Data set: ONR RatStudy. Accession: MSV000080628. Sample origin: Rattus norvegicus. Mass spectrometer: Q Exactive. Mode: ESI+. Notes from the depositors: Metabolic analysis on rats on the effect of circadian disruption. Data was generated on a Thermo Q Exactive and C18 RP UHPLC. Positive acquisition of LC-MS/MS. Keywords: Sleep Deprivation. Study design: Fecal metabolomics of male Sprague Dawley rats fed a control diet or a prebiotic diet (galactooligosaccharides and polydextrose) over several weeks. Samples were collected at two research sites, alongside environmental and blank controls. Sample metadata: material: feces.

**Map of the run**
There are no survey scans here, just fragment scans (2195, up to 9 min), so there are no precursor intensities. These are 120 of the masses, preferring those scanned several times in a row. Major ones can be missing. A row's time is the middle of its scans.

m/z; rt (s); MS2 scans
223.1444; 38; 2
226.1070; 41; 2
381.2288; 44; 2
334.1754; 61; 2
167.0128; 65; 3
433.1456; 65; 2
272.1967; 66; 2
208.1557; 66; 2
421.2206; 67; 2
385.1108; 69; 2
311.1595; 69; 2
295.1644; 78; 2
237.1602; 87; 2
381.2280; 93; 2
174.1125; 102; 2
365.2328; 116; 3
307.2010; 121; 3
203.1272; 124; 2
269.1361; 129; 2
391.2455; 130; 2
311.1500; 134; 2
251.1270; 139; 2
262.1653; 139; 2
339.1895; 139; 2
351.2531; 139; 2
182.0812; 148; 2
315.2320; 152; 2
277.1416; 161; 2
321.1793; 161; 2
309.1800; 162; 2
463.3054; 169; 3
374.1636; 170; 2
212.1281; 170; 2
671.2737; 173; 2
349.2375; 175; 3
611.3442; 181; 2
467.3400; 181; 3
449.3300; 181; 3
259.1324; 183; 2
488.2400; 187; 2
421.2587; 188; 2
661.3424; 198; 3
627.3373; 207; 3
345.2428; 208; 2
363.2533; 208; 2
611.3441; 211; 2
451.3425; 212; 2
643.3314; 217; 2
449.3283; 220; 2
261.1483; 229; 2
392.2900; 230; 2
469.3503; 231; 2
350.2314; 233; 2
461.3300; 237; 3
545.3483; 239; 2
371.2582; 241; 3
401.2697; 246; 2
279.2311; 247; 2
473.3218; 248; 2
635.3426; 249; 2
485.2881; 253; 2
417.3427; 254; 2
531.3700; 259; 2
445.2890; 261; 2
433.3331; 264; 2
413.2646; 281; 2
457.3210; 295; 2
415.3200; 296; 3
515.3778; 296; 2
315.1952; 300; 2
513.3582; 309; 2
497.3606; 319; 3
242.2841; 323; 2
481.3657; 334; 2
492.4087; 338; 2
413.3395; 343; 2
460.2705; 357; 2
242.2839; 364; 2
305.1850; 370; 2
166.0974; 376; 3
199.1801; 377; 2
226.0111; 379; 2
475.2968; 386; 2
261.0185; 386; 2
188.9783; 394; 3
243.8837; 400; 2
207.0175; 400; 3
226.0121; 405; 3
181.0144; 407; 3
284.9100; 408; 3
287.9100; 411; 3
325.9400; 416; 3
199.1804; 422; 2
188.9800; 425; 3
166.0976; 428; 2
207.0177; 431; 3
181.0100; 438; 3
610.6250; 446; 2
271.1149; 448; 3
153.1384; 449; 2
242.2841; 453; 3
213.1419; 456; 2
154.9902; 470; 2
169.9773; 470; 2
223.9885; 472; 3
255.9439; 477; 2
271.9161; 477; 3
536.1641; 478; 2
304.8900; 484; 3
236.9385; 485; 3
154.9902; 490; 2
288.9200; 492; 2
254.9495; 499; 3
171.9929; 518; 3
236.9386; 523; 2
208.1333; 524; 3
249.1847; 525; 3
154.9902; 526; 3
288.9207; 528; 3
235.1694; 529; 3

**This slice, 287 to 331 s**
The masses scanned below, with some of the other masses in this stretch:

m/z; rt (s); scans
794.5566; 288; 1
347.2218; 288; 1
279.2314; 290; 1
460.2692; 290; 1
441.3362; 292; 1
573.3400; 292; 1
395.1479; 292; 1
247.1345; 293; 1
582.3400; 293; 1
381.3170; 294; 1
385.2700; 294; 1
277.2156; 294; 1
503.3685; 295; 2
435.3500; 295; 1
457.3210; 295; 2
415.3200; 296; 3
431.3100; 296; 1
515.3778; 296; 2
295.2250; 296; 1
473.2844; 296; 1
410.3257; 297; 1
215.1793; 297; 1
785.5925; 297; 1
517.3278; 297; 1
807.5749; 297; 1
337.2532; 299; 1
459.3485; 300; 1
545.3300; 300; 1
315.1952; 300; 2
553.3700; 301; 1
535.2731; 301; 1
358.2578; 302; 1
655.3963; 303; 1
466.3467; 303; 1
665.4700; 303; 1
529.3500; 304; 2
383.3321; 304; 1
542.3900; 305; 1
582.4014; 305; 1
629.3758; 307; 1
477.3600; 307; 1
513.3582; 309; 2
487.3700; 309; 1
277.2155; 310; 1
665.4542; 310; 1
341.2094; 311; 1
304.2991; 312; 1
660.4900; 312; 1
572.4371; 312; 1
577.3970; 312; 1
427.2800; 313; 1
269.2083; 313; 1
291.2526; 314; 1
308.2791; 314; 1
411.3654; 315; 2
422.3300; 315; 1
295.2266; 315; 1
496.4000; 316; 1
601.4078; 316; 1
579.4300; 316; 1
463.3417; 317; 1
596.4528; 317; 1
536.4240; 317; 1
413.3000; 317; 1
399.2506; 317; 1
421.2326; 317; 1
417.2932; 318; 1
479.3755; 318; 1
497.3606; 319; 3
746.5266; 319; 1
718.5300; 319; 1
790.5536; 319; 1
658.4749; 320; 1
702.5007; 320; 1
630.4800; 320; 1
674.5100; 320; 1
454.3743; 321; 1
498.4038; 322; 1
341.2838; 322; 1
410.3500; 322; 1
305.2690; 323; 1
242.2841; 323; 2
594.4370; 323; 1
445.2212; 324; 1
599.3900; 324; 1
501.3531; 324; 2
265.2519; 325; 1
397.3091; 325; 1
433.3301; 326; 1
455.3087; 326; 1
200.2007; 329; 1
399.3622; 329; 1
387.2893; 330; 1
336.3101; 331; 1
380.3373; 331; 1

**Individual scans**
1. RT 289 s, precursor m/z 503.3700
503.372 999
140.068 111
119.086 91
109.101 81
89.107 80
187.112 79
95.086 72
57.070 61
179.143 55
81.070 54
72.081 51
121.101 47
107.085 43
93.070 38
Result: Best ion formula, uncertain: C31H51O5+. This scan alone may not settle the call.
Peak assignments:
- 503.372 precursor
- 187.112 C13H15O+
- 179.143 C12H19O+
- 119.086 C9H11+
- 109.101 C8H13+
- 107.085 C8H11+
- 95.086 C7H11+
- 93.070 C7H9+
- 81.070 C6H9+
- 57.070 C4H9+

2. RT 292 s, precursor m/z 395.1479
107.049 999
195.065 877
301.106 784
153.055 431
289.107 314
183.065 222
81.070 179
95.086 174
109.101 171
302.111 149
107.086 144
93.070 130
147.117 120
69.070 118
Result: Likely formula C23H22O6 ([M+H]+, ion C23H23O6+).
Peak assignments:
- 301.106 C17H17O5+ loss of C6H6O
- 289.107 C16H17O5+
- 195.065 C10H11O4+
- 183.065 C9H11O4+
- 153.055 C8H9O3+
- 147.117 C11H15+
- 109.101 C8H13+
- 107.086 C8H11+
- 107.049 C7H7O+
- 95.086 C7H11+
- 93.070 C7H9+
- 81.070 C6H9+
- 69.070 C5H9+
Possible structures for C23H22O6 [M+H]+ (probability):
- COc1cc(O)c(Cc2ccccc2O)c(O)c1C(=O)CCc1ccc(O)cc1 0.47
- other 0.53

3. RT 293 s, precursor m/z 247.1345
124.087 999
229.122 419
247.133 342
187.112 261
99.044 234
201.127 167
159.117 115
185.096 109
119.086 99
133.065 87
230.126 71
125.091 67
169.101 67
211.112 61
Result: Composition C15H19O3+; not identified further.
Peak assignments:
- 247.133 precursor
- 229.122 C15H17O2+ loss of H2O
- 211.112 C15H15O+ loss of 2 H2O
- 201.127 C14H17O+ loss of CH2O2
- 187.112 C13H15O+ loss of C2H4O2
- 185.096 C13H13O+ loss of C2H6O2
- 169.101 C13H13+ loss of C2H6O3
- 159.117 C12H15+ loss of C3H4O3
- 133.065 C9H9O+
- 119.086 C9H11+
- 99.044 C5H7O2+

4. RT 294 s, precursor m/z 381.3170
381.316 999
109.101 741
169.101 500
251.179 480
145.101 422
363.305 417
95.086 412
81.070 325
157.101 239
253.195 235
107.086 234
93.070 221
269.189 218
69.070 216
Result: Best ion formula, uncertain: C27H41O+.
Peak assignments:
- 381.316 precursor
- 363.305 C27H39+ loss of H2O
- 269.189 C19H25O+
- 253.195 C19H25+
- 251.179 C19H23+
- 169.101 C13H13+
- 157.101 C12H13+
- 145.101 C11H13+
- 109.101 C8H13+
- 107.086 C8H11+
- 95.086 C7H11+
- 93.070 C7H9+
- 81.070 C6H9+
- 69.070 C5H9+

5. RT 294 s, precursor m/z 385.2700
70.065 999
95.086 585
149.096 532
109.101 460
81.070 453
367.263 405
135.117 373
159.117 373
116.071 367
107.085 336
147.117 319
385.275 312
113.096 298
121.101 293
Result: Best formula C20H36N2O5 as [M+H]+; not identified further.
Peak assignments:
- 159.117 C12H15+
- 149.096 C10H13O+
- 147.117 C11H15+
- 135.117 C10H15+
- 116.071 C5H10NO2+
- 113.096 C7H13O+
- 109.101 C8H13+
- 107.085 C8H11+
- 95.086 C7H11+
- 81.070 C6H9+
- 70.065 C4H8N+

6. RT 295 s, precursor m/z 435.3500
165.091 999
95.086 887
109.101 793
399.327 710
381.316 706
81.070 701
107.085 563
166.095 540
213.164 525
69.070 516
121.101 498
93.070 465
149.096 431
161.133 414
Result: Composition C27H47O4+; not identified further. This ion alone may not settle the call.
Peak assignments:
- 399.327 C27H43O2+ loss of 2 H2O
- 381.316 C27H41O+ loss of 3 H2O
- 213.164 C16H21+
- 165.091 C10H13O2+
- 161.133 C12H17+
- 149.096 C10H13O+
- 109.101 C8H13+
- 107.085 C8H11+
- 95.086 C7H11+
- 93.070 C7H9+
- 81.070 C6H9+
- 69.070 C5H9+

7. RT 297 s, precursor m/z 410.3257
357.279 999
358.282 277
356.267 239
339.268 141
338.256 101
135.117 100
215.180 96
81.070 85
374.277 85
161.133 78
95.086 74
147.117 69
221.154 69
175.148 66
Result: Deoxycholic acid, C24H40O4, [M+NH4]+, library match (level 2). SMILES CC(CCC(=O)O)C1CCC2C3CCC4CC(O)CCC4(C)C3CC(O)C12C The isomer ChenoDeoxyCholic acid (CC(CCC(=O)O)C1CCC2C3C(O)CC4CC(O)CCC4(C)C3CCC12C) fits about as well. Compound class: Lipids and lipid-like molecules > Steroids and steroid derivatives.
Peak assignments:
- 357.279 C24H37O2+ loss of 2 H2O + NH3
- 339.268 C24H35O+
- 221.154 C14H21O2+
- 215.180 C16H23+
- 175.148 C13H19+
- 161.133 C12H17+
- 147.117 C11H15+
- 135.117 C10H15+
- 95.086 C7H11+
- 81.070 C6H9+

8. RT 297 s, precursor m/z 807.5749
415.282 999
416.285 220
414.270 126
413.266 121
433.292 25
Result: Appears at about the same time as scan 7, and the two masses fit one molecule, C24H40O4, as [M+NH4]+ there and [2M+Na]+ here. The ion is then C48H80NaO8+.

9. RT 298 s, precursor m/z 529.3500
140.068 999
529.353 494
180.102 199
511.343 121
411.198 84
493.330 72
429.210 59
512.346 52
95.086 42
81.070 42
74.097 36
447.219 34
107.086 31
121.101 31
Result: Composition C30H50NaO6+; not identified further. This scan alone may not settle the call. Some main peaks are unassigned, so the spectrum may be mixed.

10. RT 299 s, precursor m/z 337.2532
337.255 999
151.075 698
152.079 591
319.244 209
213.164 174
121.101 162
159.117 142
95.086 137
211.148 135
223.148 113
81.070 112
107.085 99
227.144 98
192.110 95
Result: Best ion formula, uncertain: C24H33O+. Possibly formed in the source.
Peak assignments:
- 337.255 precursor
- 319.244 C24H31+ loss of H2O
- 227.144 C16H19O+
- 223.148 C17H19+
- 213.164 C16H21+
- 211.148 C16H19+
- 159.117 C12H15+
- 107.085 C8H11+
- 95.086 C7H11+
- 81.070 C6H9+

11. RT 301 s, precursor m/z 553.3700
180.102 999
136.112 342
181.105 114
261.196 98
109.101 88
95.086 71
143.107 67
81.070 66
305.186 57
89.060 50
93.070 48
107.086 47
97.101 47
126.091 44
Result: By mass alone: 136.112 C9H14N+, 109.101 C8H13+, 95.086 C7H11+, 89.060 C4H9O2+, 81.070 C6H9+.

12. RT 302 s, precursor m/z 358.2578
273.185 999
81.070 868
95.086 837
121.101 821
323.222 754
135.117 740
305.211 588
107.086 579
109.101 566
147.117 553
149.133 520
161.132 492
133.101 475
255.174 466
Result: Best ion formula, uncertain: C19H36NO5+.
Peak assignments:
- 323.222 C19H31O4+ loss of H2O + NH3
- 305.211 C19H29O3+ loss of 2 H2O + NH3
- 273.185 C18H25O2+
- 255.174 C18H23O+
- 161.132 C12H17+
- 149.133 C11H17+
- 147.117 C11H15+
- 135.117 C10H15+
- 133.101 C10H13+
- 109.101 C8H13+
- 107.086 C8H11+
- 95.086 C7H11+
- 81.070 C6H9+

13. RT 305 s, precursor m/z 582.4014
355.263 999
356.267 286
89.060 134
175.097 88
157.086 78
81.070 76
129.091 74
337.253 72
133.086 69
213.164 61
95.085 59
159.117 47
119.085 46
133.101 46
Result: Level 4: C32H52O8 | [M+NH4]+.
Peak assignments:
- 213.164 C16H21+
- 175.097 C8H15O4+
- 159.117 C12H15+
- 157.086 C8H13O3+
- 133.101 C10H13+
- 129.091 C7H13O2+
- 119.085 C9H11+
- 95.085 C7H11+
- 81.070 C6H9+

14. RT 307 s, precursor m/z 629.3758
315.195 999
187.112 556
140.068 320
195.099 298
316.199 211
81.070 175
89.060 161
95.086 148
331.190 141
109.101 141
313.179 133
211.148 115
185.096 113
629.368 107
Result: By mass alone: 109.101 C8H13+, 95.086 C7H11+, 89.060 C4H9O2+, 81.070 C6H9+.

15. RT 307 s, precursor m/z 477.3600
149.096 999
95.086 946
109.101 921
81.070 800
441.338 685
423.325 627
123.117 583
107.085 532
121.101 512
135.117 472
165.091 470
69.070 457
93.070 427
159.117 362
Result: Best ion formula, uncertain: C29H49O5+. This ion alone may not settle the call.
Peak assignments:
- 441.338 C29H45O3+ loss of 2 H2O
- 423.325 C29H43O2+ loss of 3 H2O
- 165.091 C10H13O2+
- 159.117 C12H15+
- 149.096 C10H13O+
- 135.117 C10H15+
- 123.117 C9H15+
- 109.101 C8H13+
- 107.085 C8H11+
- 95.086 C7H11+
- 93.070 C7H9+
- 81.070 C6H9+
- 69.070 C5H9+

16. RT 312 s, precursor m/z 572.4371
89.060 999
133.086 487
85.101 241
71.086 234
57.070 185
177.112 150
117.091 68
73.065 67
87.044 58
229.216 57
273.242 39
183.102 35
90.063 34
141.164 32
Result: Tentatively CCCCCCCCCCOCCOCCOCCOCCOCCOCCOCCOCCOCCO or a related isomer (C28H58O10, [M+NH4]+). Likely class: Organooxygen compounds.
Peak assignments:
- 229.216 C14H29O2+
- 177.112 C8H17O4+
- 133.086 C6H13O3+
- 117.091 C6H13O2+
- 89.060 C4H9O2+
- 87.044 C4H7O2+
- 85.101 C6H13+
- 73.065 C4H9O+
- 71.086 C5H11+
- 57.070 C4H9+

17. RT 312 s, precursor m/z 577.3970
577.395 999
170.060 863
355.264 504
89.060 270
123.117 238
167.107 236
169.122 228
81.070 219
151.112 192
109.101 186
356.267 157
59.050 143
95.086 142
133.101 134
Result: Elutes with scan 16, and the two masses fit one molecule, C28H58O10, as [M+NH4]+ there and [M+Na]+ here. Without that clue: By mass alone: 133.101 C10H13+, 123.117 C9H15+, 109.101 C8H13+, 95.086 C7H11+, 89.060 C4H9O2+, 81.070 C6H9+, 59.050 C3H7O+.

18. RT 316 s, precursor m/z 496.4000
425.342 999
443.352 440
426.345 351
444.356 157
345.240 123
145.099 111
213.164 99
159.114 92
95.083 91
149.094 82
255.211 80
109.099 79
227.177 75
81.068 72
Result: Likely formula C29H50O5 ([M+NH4]+, ion C29H54NO5+). Likely class: Steroids and steroid derivatives. This scan alone may not settle the call.
Peak assignments:
- 443.352 C29H47O3+ loss of 2 H2O + NH3
- 425.342 C29H45O2+
- 255.211 C19H27+
- 213.164 C16H21+

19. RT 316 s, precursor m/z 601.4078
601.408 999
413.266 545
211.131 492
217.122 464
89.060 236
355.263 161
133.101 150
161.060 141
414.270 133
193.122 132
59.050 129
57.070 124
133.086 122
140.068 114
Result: By mass alone: 133.101 C10H13+, 89.060 C4H9O2+, 59.050 C3H7O+, 57.070 C4H9+.

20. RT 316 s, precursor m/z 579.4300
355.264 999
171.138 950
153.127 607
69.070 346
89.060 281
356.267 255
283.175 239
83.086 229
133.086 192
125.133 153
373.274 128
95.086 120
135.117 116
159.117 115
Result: By mass alone: 159.117 C12H15+, 135.117 C10H15+, 125.133 C9H17+, 95.086 C7H11+, 89.060 C4H9O2+, 83.086 C6H11+, 69.070 C5H9+.

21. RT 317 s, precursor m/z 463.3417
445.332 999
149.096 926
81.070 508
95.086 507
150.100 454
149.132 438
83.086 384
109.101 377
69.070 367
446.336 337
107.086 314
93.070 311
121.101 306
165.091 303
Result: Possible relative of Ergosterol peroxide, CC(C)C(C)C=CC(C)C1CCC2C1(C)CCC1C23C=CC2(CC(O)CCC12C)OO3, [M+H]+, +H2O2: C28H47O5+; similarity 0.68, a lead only. Neutral losses: H2O to 445.332. By mass alone: 149.132 C11H17+, 109.101 C8H13+, 107.086 C8H11+, 95.086 C7H11+, 93.070 C7H9+, 83.086 C6H11+, 81.070 C6H9+, 69.070 C5H9+.

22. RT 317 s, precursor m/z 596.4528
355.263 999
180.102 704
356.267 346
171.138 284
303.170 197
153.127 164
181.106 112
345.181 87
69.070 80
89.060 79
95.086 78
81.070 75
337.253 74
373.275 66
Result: By mass alone: 95.086 C7H11+, 89.060 C4H9O2+, 81.070 C6H9+, 69.070 C5H9+.

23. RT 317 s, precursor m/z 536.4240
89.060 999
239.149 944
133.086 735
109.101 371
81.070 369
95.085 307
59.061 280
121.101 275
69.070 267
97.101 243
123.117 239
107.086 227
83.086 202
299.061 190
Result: By mass alone: 123.117 C9H15+, 109.101 C8H13+, 107.086 C8H11+, 97.101 C7H13+, 95.085 C7H11+, 89.060 C4H9O2+, 83.086 C6H11+, 81.070 C6H9+, 69.070 C5H9+, 59.061 C2H7N2+.

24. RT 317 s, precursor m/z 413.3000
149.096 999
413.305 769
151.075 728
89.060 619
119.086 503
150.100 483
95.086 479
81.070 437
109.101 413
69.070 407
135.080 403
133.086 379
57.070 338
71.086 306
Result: Tentative formulas, best first: C22H41N2O5+ 0.78. Top candidate: [M+H]+ of C22H40N2O5. Under C22H41N2O5+: assigned product ions: 151.075 C9H11O2+, 149.096 C10H13O+, 135.080 C9H11O+, 119.086 C9H11+, 109.101 C8H13+, 95.086 C7H11+, 81.070 C6H9+, 71.086 C5H11+, 69.070 C5H9+, 57.070 C4H9+.

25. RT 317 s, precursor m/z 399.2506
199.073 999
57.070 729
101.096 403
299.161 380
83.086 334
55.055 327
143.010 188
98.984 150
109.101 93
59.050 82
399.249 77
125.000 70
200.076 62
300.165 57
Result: C18H39O7P, seen as [M+H]+; assigned to Tri(butoxyethyl)phosphate, CCCCOCCOP(=O)(OCCOCCCC)OCCOCCCC. Likely class: Organic phosphoric acids and derivatives.
Peak assignments:
- 399.249 precursor
- 299.161 C12H28O6P+ (piece *OP(=O)(OCCOCCCC)OCCOCCCC)
- 199.073 C6H16O5P+
- 143.010 C2H8O5P+
- 125.000 C2H6O4P+
- 109.101 C8H13+
- 101.096 C6H13O+ (piece *CCOCCCC)
- 98.984 H4O4P+
- 83.086 C6H11+
- 59.050 C3H7O+
- 57.070 C4H9+ (piece *CCCC)
- 55.055 C4H7+
Possible structures for C18H39O7P [M+H]+ (probability):
- Tri(butoxyethyl)phosphate, CCCCOCCOP(=O)(OCCOCCCC)OCCOCCCC 0.95
- other 0.05

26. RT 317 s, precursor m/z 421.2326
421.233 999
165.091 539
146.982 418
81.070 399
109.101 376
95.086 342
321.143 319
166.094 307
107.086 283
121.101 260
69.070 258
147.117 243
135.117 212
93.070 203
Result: Comes out with scan 25, and the two masses fit one molecule, C18H39O7P, as [M+H]+ there and [M+Na]+ here. C18H39O7P, seen as [M+Na]+; assigned to Tri(butoxyethyl)phosphate, CCCCOCCOP(=O)(OCCOCCCC)OCCOCCCC. This scan alone may not settle the call.
Peak assignments:
- 421.233 precursor
- 321.143 C12H27NaO6P+
- 165.091 C10H13O2+
- 147.117 C11H15+
- 146.982 C2H5NaO4P+
- 135.117 C10H15+
- 109.101 C8H13+
- 107.086 C8H11+
- 95.086 C7H11+
- 93.070 C7H9+
- 81.070 C6H9+
- 69.070 C5H9+
Possible structures for C18H39O7P [M+Na]+ (probability):
- Tri(butoxyethyl)phosphate, CCCCOCCOP(=O)(OCCOCCCC)OCCOCCCC 0.93
- other 0.07

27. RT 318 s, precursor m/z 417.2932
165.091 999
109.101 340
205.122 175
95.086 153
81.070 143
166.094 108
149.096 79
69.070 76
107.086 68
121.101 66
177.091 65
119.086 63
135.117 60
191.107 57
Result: By mass alone: 135.117 C10H15+, 119.086 C9H11+, 109.101 C8H13+, 107.086 C8H11+, 95.086 C7H11+, 81.070 C6H9+, 69.070 C5H9+.

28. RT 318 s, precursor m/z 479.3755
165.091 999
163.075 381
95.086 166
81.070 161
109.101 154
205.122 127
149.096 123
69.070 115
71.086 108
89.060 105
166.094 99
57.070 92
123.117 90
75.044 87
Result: Elutes with scan 18, and together they fit one molecule, C29H50O5, as [M+NH4]+ there and [M+H]+ here. That would make the ion C29H51O5+.
Peak assignments:
- 205.122 C13H17O2+
- 165.091 C10H13O2+
- 163.075 C10H11O2+
- 149.096 C10H13O+
- 123.117 C9H15+
- 109.101 C8H13+
- 95.086 C7H11+
- 81.070 C6H9+
- 75.044 C3H7O2+
- 71.086 C5H11+
- 69.070 C5H9+
- 57.070 C4H9+

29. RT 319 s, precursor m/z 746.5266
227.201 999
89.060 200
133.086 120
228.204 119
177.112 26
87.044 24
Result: Likely CCCCCCCCCCCC(=O)OCCOCCOCCOCCOCCOCCOCCOCCOCCOCCOCCOCCO or a close isomer (C36H72O14, [M+NH4]+). Likely class: Fatty Acyls.
Peak assignments:
- 227.201 C14H27O2+
- 133.086 C6H13O3+
- 89.060 C4H9O2+

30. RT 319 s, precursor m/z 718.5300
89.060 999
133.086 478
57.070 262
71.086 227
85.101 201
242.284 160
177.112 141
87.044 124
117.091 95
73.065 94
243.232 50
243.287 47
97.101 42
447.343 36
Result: Likely formula C35H72O13 ([M+NH4]+, ion C35H76NO13+). Likely class: Organooxygen compounds.
Peak assignments:
- 243.232 C15H31O2+
- 242.284 C16H36N+
- 177.112 C8H17O4+
- 133.086 C6H13O3+
- 117.091 C6H13O2+
- 97.101 C7H13+
- 89.060 C4H9O2+
- 87.044 C4H7O2+
- 85.101 C6H13+
- 73.065 C4H9O+
- 71.086 C5H11+
- 57.070 C4H9+
Possible structures for C35H72O13 [M+NH4]+ (probability):
- CCCCCCCCCCCOCCOCCOCCOCCOCCOCCOCCOCCOCCOCCOCCOCCO 0.48
- other 0.52

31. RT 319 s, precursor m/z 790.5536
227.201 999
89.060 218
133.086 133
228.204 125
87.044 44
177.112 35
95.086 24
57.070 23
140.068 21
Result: Likely CCCCCCCCCCCC(=O)OCCOCCOCCOCCOCCOCCOCCOCCOCCOCCOCCOCCOCCO or a close isomer (C38H76O15, [M+NH4]+). Likely class: Fatty Acyls.
Peak assignments:
- 227.201 C14H27O2+
- 133.086 C6H13O3+
- 89.060 C4H9O2+
- 87.044 C4H7O2+

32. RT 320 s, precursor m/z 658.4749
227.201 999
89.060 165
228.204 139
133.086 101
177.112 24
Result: Tentatively CCCCCCCCCCCC(=O)OCCOCCOCCOCCOCCOCCOCCOCCOCCOCCO or a related isomer (C32H64O12, [M+NH4]+). Likely class: Fatty Acyls.
Peak assignments:
- 227.201 C14H27O2+
- 133.086 C6H13O3+
- 89.060 C4H9O2+

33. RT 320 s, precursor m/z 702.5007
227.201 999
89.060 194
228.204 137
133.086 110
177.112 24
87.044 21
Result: Likely CCCCCCCCCCCC(=O)OCCOCCOCCOCCOCCOCCOCCOCCOCCOCCOCCO or a close isomer (C34H68O13, [M+NH4]+). Likely class: Fatty Acyls.
Peak assignments:
- 227.201 C14H27O2+
- 133.086 C6H13O3+
- 89.060 C4H9O2+

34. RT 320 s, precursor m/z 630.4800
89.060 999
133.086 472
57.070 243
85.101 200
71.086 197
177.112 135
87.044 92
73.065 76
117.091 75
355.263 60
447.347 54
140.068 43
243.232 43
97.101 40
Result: Tentatively CCCCCCCCCCCOCCOCCOCCOCCOCCOCCOCCOCCOCCOCCO or a related isomer (C31H64O11, [M+NH4]+).
Peak assignments:
- 243.232 C15H31O2+
- 177.112 C8H17O4+
- 133.086 C6H13O3+
- 117.091 C6H13O2+
- 97.101 C7H13+
- 89.060 C4H9O2+
- 87.044 C4H7O2+
- 85.101 C6H13+
- 73.065 C4H9O+
- 71.086 C5H11+
- 57.070 C4H9+

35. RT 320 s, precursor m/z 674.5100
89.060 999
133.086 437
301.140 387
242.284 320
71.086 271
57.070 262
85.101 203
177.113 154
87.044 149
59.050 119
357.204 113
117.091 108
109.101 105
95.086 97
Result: Best ion formula, uncertain: C33H72NO12+. Likely class: Organooxygen compounds. This scan alone may not settle the call.
Peak assignments:
- 357.204 C22H29O4+
- 242.284 C16H36N+
- 177.113 C8H17O4+
- 133.086 C6H13O3+
- 117.091 C6H13O2+
- 109.101 C8H13+
- 95.086 C7H11+
- 89.060 C4H9O2+
- 87.044 C4H7O2+
- 85.101 C6H13+
- 71.086 C5H11+
- 59.050 C3H7O+
- 57.070 C4H9+

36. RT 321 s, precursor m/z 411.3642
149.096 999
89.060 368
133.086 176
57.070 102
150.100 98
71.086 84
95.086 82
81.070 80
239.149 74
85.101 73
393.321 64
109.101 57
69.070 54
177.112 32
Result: By mass alone: 109.101 C8H13+, 95.086 C7H11+, 89.060 C4H9O2+, 85.101 C6H13+, 81.070 C6H9+, 71.086 C5H11+, 69.070 C5H9+, 57.070 C4H9+.

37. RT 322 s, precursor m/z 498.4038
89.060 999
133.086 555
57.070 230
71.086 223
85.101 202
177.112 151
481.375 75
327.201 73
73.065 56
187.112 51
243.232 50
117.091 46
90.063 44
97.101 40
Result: Likely formula C25H52O8 ([M+NH4]+, ion C25H56NO8+). Likely class: Organooxygen compounds.
Peak assignments:
- 481.375 C25H53O8+ loss of NH3
- 327.201 C14H31O8+
- 243.232 C15H31O2+
- 187.112 C13H15O+
- 177.112 C8H17O4+
- 133.086 C6H13O3+
- 117.091 C6H13O2+
- 89.060 C4H9O2+
- 85.101 C6H13+
- 73.065 C4H9O+
- 71.086 C5H11+
- 57.070 C4H9+
Possible structures for C25H52O8 [M+NH4]+ (probability):
- CCCCCCCCCCCOCCOCCOCCOCCOCCOCCOCCO 0.47
- other 0.53

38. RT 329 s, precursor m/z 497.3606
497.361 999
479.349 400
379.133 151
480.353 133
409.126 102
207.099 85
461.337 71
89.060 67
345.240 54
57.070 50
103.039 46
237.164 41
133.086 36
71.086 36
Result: Likely formula C30H50O4 ([M+Na]+, ion C30H50NaO4+). Likely class: Prenol lipids.
Peak assignments:
- 497.361 precursor
- 479.349 C30H48NaO3+ loss of H2O
- 345.240 C20H34NaO3+
- 237.164 C18H21+
- 207.099 C10H16NaO3+
- 103.039 C4H7O3+
- 71.086 C5H11+
- 57.070 C4H9+

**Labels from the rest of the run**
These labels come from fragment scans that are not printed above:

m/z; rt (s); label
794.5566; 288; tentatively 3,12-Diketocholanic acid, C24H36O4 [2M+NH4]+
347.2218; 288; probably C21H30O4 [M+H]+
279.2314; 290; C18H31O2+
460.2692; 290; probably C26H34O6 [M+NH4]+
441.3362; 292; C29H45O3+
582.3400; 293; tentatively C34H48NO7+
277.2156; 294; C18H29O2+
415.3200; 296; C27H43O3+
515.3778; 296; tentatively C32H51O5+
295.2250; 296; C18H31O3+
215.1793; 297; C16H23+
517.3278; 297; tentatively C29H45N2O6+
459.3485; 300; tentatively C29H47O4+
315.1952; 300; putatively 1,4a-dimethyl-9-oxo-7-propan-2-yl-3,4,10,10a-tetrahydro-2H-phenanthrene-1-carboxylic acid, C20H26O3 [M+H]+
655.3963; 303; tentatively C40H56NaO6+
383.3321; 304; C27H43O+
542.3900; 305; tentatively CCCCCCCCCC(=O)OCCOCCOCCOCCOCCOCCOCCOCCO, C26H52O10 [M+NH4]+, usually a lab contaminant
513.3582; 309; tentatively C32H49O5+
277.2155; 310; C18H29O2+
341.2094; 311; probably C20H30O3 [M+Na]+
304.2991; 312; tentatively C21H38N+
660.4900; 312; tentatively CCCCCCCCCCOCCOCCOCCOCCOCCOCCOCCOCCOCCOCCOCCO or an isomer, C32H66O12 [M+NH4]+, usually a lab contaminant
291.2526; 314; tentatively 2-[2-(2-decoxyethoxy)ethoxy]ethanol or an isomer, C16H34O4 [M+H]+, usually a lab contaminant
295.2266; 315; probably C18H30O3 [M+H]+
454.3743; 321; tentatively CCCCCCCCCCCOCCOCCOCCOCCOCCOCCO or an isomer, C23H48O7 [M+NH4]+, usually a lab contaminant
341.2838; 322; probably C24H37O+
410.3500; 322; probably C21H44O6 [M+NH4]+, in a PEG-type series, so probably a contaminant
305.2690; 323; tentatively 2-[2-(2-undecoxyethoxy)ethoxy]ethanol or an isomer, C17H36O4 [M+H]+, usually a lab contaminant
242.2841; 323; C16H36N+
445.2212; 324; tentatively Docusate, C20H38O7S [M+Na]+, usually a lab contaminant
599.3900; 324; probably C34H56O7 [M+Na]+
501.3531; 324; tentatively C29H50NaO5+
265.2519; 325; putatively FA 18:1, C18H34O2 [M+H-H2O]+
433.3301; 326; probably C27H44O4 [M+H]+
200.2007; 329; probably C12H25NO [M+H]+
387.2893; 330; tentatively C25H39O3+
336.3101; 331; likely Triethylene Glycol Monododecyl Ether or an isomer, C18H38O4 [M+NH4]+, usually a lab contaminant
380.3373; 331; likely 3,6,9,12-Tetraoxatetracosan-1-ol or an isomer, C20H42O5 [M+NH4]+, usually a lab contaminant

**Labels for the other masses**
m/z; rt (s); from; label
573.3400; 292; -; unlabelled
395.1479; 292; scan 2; probably C23H22O6 [M+H]+
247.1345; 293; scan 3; C15H19O3+
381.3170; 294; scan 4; tentatively C27H41O+
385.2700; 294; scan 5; probably C20H36N2O5 [M+H]+
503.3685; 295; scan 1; tentatively C31H51O5+
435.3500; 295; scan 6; probably C27H47O4+
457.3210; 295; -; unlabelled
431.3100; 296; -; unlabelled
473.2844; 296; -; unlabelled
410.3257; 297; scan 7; putatively Deoxycholic acid or an isomer, C24H40O4 [M+NH4]+
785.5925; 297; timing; probably [2M+H]+ of the molecule that gives 410.3257 (putatively Deoxycholic acid or an isomer)
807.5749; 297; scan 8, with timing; probably [2M+Na]+ of the molecule that gives 410.3257 (putatively Deoxycholic acid or an isomer)
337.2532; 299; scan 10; tentatively C24H33O+
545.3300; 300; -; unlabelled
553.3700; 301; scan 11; unlabelled
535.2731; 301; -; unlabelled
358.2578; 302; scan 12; tentatively C19H36NO5+
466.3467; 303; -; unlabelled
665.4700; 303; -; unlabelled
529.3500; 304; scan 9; probably C30H50NaO6+ (the spectrum may be mixed)
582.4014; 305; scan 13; probably C32H52O8 [M+NH4]+
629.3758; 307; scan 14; unlabelled
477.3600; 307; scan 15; tentatively C29H49O5+
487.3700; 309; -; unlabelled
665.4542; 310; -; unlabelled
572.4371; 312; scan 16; tentatively CCCCCCCCCCOCCOCCOCCOCCOCCOCCOCCOCCOCCO or an isomer, C28H58O10 [M+NH4]+, usually a lab contaminant
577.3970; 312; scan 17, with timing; probably [M+Na]+ of the molecule that gives 572.4371 (tentatively CCCCCCCCCCOCCOCCOCCOCCOCCOCCOCCOCCOCCO or an isomer), usually a lab contaminant
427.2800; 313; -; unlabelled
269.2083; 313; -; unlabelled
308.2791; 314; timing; probably [M+NH4]+ of the molecule that gives 291.2526 (tentatively 2-[2-(2-decoxyethoxy)ethoxy]ethanol or an isomer), usually a lab contaminant
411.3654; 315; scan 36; unlabelled
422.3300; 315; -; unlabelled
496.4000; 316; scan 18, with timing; probably [M+NH4]+ of the molecule that gives 479.3755 (C29H50O5)
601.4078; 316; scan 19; unlabelled
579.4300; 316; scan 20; unlabelled
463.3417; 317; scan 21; unlabelled
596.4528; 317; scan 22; unlabelled
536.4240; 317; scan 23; unlabelled
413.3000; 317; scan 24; unlabelled
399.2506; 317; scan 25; Tri(butoxyethyl)phosphate, C18H39O7P [M+H]+, usually a lab contaminant
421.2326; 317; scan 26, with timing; probably [M+Na]+ of the molecule that gives 399.2506 (Tri(butoxyethyl)phosphate), usually a lab contaminant
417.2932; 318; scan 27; unlabelled
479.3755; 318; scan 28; probably C29H50O5 [M+H]+
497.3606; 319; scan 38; probably C30H50O4 [M+Na]+
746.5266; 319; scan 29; likely CCCCCCCCCCCC(=O)OCCOCCOCCOCCOCCOCCOCCOCCOCCOCCOCCOCCO or an isomer, C36H72O14 [M+NH4]+, usually a lab contaminant
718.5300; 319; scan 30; probably C35H72O13 [M+NH4]+
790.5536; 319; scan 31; likely CCCCCCCCCCCC(=O)OCCOCCOCCOCCOCCOCCOCCOCCOCCOCCOCCOCCOCCO or an isomer, C38H76O15 [M+NH4]+, usually a lab contaminant
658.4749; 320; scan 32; tentatively CCCCCCCCCCCC(=O)OCCOCCOCCOCCOCCOCCOCCOCCOCCOCCO or an isomer, C32H64O12 [M+NH4]+, usually a lab contaminant
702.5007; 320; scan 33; likely CCCCCCCCCCCC(=O)OCCOCCOCCOCCOCCOCCOCCOCCOCCOCCOCCO or an isomer, C34H68O13 [M+NH4]+, usually a lab contaminant
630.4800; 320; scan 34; tentatively CCCCCCCCCCCOCCOCCOCCOCCOCCOCCOCCOCCOCCOCCO or an isomer, C31H64O11 [M+NH4]+, usually a lab contaminant
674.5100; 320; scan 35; tentatively C33H72NO12+
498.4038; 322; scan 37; probably C25H52O8 [M+NH4]+, in a PEG-type series, so probably a contaminant
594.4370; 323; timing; probably [M+NH4]+ of the molecule that gives 599.3900 (C34H56O7)
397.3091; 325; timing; probably [M+H-2H2O]+ of the molecule that gives 433.3301 (C27H44O4)
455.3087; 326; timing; probably [M+Na]+ of the molecule that gives 433.3301 (C27H44O4)
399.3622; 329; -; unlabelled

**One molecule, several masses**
- At 297 s, 3 masses probably come from one molecule, putatively Deoxycholic acid or an isomer (C24H40O4): 410.3257 [M+NH4]+, 785.5925 [2M+H]+ and 807.5749 [2M+Na]+.
- At 312 s, 2 masses probably come from one molecule, tentatively CCCCCCCCCCOCCOCCOCCOCCOCCOCCOCCOCCOCCO or an isomer (C28H58O10), usually a lab contaminant: 572.4371 [M+NH4]+ and 577.3970 [M+Na]+.
- At 314 s, 2 masses probably come from one molecule, tentatively 2-[2-(2-decoxyethoxy)ethoxy]ethanol or an isomer (C16H34O4), usually a lab contaminant: 291.2526 [M+H]+ and 308.2791 [M+NH4]+.
- At 317 s, 2 masses probably come from one molecule, Tri(butoxyethyl)phosphate (C18H39O7P), usually a lab contaminant: 399.2506 [M+H]+ and 421.2326 [M+Na]+.
- At 318 s, 2 masses probably come from one molecule, C29H50O5: 479.3755 [M+H]+ and 496.4000 [M+NH4]+.
- At 324 s, 2 masses probably come from one molecule, C34H56O7: 599.3900 [M+Na]+ and 594.4370 [M+NH4]+.
- At 326 s, 3 masses probably come from one molecule, C27H44O4: 433.3301 [M+H]+, 455.3087 [M+Na]+ and 397.3091 [M+H-2H2O]+.